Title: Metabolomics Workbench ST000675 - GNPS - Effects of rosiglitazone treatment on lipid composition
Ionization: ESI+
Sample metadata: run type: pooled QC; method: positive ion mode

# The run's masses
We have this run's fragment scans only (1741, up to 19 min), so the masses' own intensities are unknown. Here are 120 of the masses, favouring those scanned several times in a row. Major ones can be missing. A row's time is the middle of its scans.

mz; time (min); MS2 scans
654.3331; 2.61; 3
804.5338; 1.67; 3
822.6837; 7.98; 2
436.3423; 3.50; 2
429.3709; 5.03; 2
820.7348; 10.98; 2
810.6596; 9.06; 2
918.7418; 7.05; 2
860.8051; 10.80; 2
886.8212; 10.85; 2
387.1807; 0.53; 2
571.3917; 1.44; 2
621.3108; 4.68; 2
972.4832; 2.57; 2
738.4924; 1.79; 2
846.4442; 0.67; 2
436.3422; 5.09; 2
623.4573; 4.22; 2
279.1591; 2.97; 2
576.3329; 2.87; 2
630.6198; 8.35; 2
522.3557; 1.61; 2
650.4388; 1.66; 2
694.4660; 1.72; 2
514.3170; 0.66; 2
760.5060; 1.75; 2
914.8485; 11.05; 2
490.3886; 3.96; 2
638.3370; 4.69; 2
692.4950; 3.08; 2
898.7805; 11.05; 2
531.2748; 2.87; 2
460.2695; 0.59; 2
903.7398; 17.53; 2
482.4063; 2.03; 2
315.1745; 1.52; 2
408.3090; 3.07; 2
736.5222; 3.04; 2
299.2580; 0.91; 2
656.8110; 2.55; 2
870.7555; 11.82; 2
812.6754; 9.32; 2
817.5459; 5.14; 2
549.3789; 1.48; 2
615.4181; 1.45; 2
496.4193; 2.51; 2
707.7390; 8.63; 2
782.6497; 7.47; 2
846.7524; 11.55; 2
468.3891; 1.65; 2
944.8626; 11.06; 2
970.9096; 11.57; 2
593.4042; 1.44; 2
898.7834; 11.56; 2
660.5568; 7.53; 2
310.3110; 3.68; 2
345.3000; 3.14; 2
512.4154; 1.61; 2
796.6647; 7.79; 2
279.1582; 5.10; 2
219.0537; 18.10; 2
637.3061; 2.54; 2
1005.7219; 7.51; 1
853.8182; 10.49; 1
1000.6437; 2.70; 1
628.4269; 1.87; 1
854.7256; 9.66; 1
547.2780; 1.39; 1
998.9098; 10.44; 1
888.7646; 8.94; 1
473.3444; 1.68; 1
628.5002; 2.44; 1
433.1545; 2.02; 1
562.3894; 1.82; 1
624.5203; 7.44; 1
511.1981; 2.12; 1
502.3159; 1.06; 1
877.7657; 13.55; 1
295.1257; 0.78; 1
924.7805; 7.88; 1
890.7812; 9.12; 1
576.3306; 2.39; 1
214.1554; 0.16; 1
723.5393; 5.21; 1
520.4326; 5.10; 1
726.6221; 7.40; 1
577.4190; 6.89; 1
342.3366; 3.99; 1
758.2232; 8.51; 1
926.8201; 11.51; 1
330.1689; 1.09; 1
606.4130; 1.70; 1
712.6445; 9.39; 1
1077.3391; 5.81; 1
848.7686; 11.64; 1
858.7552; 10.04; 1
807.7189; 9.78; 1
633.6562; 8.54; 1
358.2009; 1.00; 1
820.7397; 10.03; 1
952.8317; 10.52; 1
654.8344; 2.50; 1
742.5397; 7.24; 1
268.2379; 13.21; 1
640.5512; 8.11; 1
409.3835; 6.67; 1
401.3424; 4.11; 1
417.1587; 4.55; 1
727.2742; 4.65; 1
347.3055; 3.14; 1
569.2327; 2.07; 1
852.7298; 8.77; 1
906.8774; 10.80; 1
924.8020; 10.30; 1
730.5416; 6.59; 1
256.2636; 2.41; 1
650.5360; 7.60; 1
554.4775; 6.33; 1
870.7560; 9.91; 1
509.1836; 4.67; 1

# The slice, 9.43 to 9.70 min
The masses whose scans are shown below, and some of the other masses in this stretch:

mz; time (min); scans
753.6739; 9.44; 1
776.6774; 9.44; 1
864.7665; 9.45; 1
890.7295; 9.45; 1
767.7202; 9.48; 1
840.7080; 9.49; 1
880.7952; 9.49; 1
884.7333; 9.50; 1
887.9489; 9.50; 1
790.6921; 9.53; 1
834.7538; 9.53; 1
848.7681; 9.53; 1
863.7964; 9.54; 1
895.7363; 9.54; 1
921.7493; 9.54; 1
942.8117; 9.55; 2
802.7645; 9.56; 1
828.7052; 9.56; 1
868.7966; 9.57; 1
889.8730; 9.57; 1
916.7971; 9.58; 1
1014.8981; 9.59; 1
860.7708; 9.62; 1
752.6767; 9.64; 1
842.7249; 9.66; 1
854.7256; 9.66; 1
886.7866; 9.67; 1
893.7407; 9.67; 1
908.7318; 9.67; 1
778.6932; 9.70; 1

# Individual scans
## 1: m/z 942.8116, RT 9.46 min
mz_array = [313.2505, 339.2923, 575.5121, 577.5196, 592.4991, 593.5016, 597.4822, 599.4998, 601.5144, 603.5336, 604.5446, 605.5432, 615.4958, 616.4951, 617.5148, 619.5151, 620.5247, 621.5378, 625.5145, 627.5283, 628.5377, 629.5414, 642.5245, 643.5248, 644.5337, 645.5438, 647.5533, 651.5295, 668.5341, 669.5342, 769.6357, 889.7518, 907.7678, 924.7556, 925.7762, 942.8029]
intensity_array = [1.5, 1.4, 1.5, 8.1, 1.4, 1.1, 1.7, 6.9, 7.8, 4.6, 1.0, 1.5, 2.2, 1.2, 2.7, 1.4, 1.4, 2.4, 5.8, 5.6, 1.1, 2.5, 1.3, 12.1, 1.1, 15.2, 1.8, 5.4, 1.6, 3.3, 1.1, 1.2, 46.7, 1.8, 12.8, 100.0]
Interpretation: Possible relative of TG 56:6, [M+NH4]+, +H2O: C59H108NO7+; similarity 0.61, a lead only.

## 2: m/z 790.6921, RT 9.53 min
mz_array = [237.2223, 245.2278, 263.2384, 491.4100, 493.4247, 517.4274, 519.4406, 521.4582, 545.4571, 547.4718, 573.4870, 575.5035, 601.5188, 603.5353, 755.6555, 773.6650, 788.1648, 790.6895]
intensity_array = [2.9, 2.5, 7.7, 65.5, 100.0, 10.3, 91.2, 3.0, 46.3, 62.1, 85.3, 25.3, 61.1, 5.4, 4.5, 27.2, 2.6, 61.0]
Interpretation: Level 3: TG 46:3 | C49H88O6 | [M+NH4]+.
Peak assignments:
- 263.2384: C18H31O+
- 491.4100: C31H55O4+
- 493.4247: C31H57O4+
- 517.4274: C33H57O4+
- 519.4406: C33H59O4+
- 545.4571: C35H61O4+
- 547.4718: C35H63O4+
- 573.4870: C37H65O4+
- 575.5035: C37H67O4+
- 601.5188: C39H69O4+
- 603.5353: C39H71O4+
- 755.6555: C49H87O5+ (loss of H2O + NH3)
- 773.6650: C49H89O6+ (loss of NH3)
- 790.6895: C49H92NO6+ (precursor)

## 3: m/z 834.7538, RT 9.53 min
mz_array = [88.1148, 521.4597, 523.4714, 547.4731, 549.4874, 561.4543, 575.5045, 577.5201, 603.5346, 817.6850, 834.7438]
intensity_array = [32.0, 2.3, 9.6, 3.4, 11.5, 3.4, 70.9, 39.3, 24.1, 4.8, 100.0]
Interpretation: [M+NH4]+ of TG 49:2, C52H96O6 (rule-based lipid annotation).
Peak assignments:
- 523.4714: C33H63O4+
- 547.4731: C35H63O4+
- 549.4874: C35H65O4+
- 575.5045: C37H67O4+
- 577.5201: C37H69O4+
- 603.5346: C39H71O4+

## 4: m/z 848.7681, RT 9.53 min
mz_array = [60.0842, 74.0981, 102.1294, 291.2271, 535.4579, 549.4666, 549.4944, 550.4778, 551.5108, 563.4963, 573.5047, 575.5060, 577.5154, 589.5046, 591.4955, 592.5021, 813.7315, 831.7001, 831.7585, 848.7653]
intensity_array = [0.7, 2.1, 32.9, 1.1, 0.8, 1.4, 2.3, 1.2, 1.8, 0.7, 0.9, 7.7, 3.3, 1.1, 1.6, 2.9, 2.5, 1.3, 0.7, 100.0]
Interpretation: Ion formula probably C53H102NO6+. A better scan would help confirm this.

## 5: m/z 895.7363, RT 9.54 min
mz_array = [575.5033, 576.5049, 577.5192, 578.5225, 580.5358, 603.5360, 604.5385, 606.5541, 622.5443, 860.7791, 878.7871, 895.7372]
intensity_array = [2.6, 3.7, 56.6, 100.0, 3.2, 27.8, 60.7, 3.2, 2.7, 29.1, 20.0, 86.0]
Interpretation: Ion formula probably C55H100NaO7+.

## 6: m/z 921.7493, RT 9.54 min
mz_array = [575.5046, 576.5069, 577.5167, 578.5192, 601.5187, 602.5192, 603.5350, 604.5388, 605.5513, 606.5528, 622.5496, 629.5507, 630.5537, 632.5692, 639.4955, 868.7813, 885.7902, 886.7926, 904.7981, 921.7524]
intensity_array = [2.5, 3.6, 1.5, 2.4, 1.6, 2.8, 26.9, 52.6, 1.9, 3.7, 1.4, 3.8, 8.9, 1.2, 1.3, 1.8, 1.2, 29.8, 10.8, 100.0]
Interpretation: Ion formula probably C57H102NaO7+.

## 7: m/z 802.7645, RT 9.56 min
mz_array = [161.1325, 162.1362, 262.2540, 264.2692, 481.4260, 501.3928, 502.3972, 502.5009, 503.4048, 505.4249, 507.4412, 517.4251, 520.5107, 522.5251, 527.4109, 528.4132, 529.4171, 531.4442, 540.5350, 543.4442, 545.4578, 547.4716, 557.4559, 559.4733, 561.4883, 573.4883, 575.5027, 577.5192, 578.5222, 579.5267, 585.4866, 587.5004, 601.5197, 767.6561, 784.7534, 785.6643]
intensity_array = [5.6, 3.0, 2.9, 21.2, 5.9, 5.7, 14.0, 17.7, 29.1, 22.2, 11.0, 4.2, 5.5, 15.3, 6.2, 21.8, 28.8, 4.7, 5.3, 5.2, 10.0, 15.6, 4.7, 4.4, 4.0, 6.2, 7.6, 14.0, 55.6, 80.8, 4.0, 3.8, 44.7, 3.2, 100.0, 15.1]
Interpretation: Mass differences fit H2O to 784.7534. By mass alone: 161.1325 C12H17+.

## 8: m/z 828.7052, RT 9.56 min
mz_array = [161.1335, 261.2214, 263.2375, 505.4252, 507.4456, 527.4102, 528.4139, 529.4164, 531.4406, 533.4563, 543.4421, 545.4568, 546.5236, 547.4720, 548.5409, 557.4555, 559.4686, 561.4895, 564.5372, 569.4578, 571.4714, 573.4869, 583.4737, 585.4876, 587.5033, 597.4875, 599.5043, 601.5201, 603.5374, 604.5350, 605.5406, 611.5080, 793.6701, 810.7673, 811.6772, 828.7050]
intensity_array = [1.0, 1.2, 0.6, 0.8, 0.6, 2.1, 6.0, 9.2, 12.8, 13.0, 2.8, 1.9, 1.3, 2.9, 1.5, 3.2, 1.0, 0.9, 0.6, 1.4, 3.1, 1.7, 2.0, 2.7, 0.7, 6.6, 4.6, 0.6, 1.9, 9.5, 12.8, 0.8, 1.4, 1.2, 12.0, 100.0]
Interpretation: Ion formula C52H94NO6+; adduct and structure open. (p = 0.99).
Peak assignments:
- 161.1335: C12H17+
- 261.2214: C18H29O+
- 263.2375: C18H31O+
- 505.4252: C32H57O4+
- 527.4102: C34H55O4+
- 529.4164: C33H55NO4+•
- 531.4406: C34H59O4+
- 533.4563: C34H61O4+
- 543.4421: C35H59O4+
- 545.4568: C35H61O4+
- 546.5236: C36H68NO2+
- 547.4720: C35H63O4+
- 548.5409: C36H70NO2+
- 557.4555: C36H61O4+
- 561.4895: C36H65O4+
- 564.5372: C36H70NO3+
- 569.4578: C37H61O4+
- 571.4714: C37H63O4+
- 573.4869: C37H65O4+
- 583.4737: C38H63O4+
- 585.4876: C38H65O4+
- 587.5033: C38H67O4+
- 597.4875: C39H65O4+
- 599.5043: C39H67O4+
- 601.5201: C39H69O4+
- 603.5374: C39H71O4+
- 604.5350: C38H70NO4+
- 605.5406: C38H71NO4+•
- 611.5080: C40H67O4+
- 793.6701: C52H89O5+ (loss of H2O + NH3)
- 811.6772: C52H91O6+ (loss of NH3)
- 828.7050: C52H94NO6+ (precursor)

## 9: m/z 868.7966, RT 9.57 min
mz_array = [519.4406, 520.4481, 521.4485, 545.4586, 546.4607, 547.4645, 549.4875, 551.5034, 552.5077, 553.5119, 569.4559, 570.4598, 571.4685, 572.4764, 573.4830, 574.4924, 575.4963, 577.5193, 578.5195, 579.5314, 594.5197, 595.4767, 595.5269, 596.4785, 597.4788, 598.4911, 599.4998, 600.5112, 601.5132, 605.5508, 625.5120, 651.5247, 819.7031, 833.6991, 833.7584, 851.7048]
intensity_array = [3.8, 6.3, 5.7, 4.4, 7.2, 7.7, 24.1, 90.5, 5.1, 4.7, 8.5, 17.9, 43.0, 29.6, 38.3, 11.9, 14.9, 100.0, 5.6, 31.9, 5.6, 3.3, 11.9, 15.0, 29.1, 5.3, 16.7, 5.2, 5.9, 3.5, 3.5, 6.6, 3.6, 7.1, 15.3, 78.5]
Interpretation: Ion formula probably C53H106NO7+. The call may need more than this one scan.

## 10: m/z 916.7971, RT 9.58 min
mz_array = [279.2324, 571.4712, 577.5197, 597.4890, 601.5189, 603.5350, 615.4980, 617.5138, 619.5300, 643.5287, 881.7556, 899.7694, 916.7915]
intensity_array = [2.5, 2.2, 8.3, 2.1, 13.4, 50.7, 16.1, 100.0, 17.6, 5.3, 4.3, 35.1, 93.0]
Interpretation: Likely formula C57H102O7 ([M+NH4]+, ion C57H106NO7+). (p = 0.99).
Peak assignments:
- 577.5197: C37H69O4+
- 601.5189: C39H69O4+
- 603.5350: C39H71O4+
- 615.4980: C39H67O5+
- 617.5138: C39H69O5+
- 619.5300: C39H71O5+
- 643.5287: C41H71O5+
- 881.7556: C57H101O6+ (loss of H2O + NH3)
- 899.7694: C57H103O7+ (loss of NH3)
- 916.7915: C57H106NO7+ (precursor)

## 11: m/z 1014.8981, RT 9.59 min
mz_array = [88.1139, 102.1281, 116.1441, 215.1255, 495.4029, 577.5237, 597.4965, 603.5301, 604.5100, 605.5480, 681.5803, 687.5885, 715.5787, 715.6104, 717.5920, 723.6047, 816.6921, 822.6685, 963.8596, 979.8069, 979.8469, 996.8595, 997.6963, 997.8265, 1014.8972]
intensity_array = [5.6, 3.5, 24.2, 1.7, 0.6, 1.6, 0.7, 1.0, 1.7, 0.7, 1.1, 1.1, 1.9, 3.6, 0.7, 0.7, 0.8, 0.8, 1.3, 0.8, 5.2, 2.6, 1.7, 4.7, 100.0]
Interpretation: By mass alone: 116.1441 C7H18N+, 102.1281 C6H16N+.

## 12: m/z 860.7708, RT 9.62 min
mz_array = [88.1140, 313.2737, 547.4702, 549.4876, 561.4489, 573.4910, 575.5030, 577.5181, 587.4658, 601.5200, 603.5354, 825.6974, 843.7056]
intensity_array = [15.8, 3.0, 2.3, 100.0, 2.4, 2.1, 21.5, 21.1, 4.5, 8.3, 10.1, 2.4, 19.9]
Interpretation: Ion formula C54H102NO6+; adduct and structure open. (p = 0.95). Class: Glycerolipids.
Peak assignments:
- 549.4876: C35H65O4+
- 575.5030: C37H67O4+
- 577.5181: C37H69O4+
- 601.5200: C39H69O4+
- 603.5354: C39H71O4+

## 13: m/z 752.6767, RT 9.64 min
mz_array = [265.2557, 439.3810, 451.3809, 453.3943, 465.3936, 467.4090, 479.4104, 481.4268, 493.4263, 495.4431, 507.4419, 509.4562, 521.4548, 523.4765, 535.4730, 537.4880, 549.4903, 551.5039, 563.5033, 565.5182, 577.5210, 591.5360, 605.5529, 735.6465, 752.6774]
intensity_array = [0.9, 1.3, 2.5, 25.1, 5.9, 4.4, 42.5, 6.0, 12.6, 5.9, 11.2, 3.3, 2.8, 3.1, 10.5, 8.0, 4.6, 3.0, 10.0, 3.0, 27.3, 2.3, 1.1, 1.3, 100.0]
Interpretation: Level 3: TG 43:1 | C46H86O6 | [M+NH4]+.
Peak assignments:
- 451.3809: C28H51O4+
- 453.3943: C28H53O4+
- 465.3936: C29H53O4+
- 467.4090: C29H55O4+
- 479.4104: C30H55O4+
- 481.4268: C30H57O4+
- 493.4263: C31H57O4+
- 495.4431: C31H59O4+
- 507.4419: C32H59O4+
- 509.4562: C32H61O4+
- 521.4548: C33H61O4+
- 523.4765: C33H63O4+
- 535.4730: C34H63O4+
- 537.4880: C34H65O4+
- 549.4903: C35H65O4+
- 551.5039: C35H67O4+
- 563.5033: C36H67O4+
- 565.5182: C36H69O4+
- 577.5210: C37H69O4+
- 591.5360: C38H71O4+
- 752.6774: C46H90NO6+ (precursor)

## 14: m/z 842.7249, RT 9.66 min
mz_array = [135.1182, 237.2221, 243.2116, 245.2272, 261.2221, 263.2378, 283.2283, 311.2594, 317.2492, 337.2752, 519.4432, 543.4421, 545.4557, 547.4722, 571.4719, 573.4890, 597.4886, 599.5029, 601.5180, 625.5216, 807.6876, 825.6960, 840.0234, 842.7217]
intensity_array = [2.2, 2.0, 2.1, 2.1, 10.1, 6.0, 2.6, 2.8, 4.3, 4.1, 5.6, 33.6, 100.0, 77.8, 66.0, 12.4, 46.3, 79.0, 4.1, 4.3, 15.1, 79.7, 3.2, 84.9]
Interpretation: triacylglycerol; TG 50:5; C53H92O6; [M+NH4]+.
Peak assignments:
- 261.2221: C18H29O+
- 263.2378: C18H31O+
- 317.2492: C21H33O2+
- 337.2752: C21H37O3+
- 519.4432: C33H59O4+
- 543.4421: C35H59O4+
- 545.4557: C35H61O4+
- 547.4722: C35H63O4+
- 571.4719: C37H63O4+
- 573.4890: C37H65O4+
- 597.4886: C39H65O4+
- 599.5029: C39H67O4+
- 601.5180: C39H69O4+
- 625.5216: C41H69O4+
- 807.6876: C53H91O5+ (loss of H2O + NH3)
- 825.6960: C53H93O6+ (loss of NH3)
- 842.7217: C53H96NO6+ (precursor)

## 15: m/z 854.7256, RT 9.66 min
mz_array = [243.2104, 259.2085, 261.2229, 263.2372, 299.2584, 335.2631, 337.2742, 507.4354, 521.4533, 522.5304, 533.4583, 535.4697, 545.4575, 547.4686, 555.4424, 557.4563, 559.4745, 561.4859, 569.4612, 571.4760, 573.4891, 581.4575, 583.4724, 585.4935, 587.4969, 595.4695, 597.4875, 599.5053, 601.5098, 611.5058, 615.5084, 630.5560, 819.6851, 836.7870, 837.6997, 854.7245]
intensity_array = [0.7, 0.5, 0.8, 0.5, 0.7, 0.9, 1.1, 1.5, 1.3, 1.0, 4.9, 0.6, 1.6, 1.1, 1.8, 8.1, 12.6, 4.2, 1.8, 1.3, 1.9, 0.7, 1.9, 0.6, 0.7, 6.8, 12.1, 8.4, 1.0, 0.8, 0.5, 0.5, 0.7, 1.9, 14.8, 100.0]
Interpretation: Lipid: TG 51:6 (C54H92O6, [M+NH4]+).
Peak assignments:
- 243.2104: C18H27+
- 261.2229: C18H29O+
- 299.2584: C18H35O3+
- 337.2742: C21H37O3+
- 533.4583: C34H61O4+
- 535.4697: C34H63O4+
- 545.4575: C35H61O4+
- 555.4424: C36H59O4+
- 557.4563: C36H61O4+
- 559.4745: C36H63O4+
- 561.4859: C36H65O4+
- 569.4612: C37H61O4+
- 571.4760: C37H63O4+
- 573.4891: C37H65O4+
- 581.4575: C38H61O4+
- 583.4724: C38H63O4+
- 585.4935: C38H65O4+
- 595.4695: C39H63O4+
- 597.4875: C39H65O4+
- 599.5053: C39H67O4+
- 611.5058: C40H67O4+
- 819.6851: C54H91O5+ (loss of H2O + NH3)
- 837.6997: C54H93O6+ (loss of NH3)
- 854.7245: C54H96NO6+ (precursor)

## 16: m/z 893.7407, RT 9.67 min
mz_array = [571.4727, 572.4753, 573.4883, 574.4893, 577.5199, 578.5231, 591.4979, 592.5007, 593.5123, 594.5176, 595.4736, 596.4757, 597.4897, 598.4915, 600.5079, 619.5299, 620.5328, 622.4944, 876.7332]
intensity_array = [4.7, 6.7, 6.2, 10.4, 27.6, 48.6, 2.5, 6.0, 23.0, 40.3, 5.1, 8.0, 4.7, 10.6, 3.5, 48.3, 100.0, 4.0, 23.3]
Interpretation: Ion formula probably C57H98NO6+. The selected precursor is its M+1 isotope peak.

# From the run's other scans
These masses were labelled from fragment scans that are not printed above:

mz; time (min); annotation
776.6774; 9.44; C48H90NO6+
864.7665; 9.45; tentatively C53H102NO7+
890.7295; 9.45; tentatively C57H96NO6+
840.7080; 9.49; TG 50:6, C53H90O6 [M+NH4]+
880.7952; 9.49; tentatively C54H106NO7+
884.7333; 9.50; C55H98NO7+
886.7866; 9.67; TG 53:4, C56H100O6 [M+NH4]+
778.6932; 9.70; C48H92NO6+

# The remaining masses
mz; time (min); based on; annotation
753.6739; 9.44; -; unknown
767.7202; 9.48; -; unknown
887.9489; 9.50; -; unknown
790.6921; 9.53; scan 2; TG 46:3, C49H88O6 [M+NH4]+
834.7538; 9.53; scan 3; TG 49:2, C52H96O6 [M+NH4]+
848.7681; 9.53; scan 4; tentatively C53H102NO6+
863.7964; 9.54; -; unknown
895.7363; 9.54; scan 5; tentatively C55H100NaO7+
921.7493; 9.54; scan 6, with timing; probably [M+Na]+ of the molecule that gives 916.7971 (C57H102O7)
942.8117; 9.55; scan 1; unknown
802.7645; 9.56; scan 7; unknown
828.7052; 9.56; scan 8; C52H94NO6+
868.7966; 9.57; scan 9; tentatively C53H106NO7+
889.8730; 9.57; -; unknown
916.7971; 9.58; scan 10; probably C57H102O7 [M+NH4]+
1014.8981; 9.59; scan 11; unknown
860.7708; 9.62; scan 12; C54H102NO6+
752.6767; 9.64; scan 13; TG 43:1, C46H86O6 [M+NH4]+
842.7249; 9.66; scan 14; TG 50:5, C53H92O6 [M+NH4]+
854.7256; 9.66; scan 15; TG 51:6, C54H92O6 [M+NH4]+
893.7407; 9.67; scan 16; perhaps an isotope peak of C57H98NO6+
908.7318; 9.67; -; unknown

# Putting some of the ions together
- At 9.58 min, 2 masses probably come from one molecule, C57H102O7: 916.7971 [M+NH4]+ and 921.7493 [M+Na]+.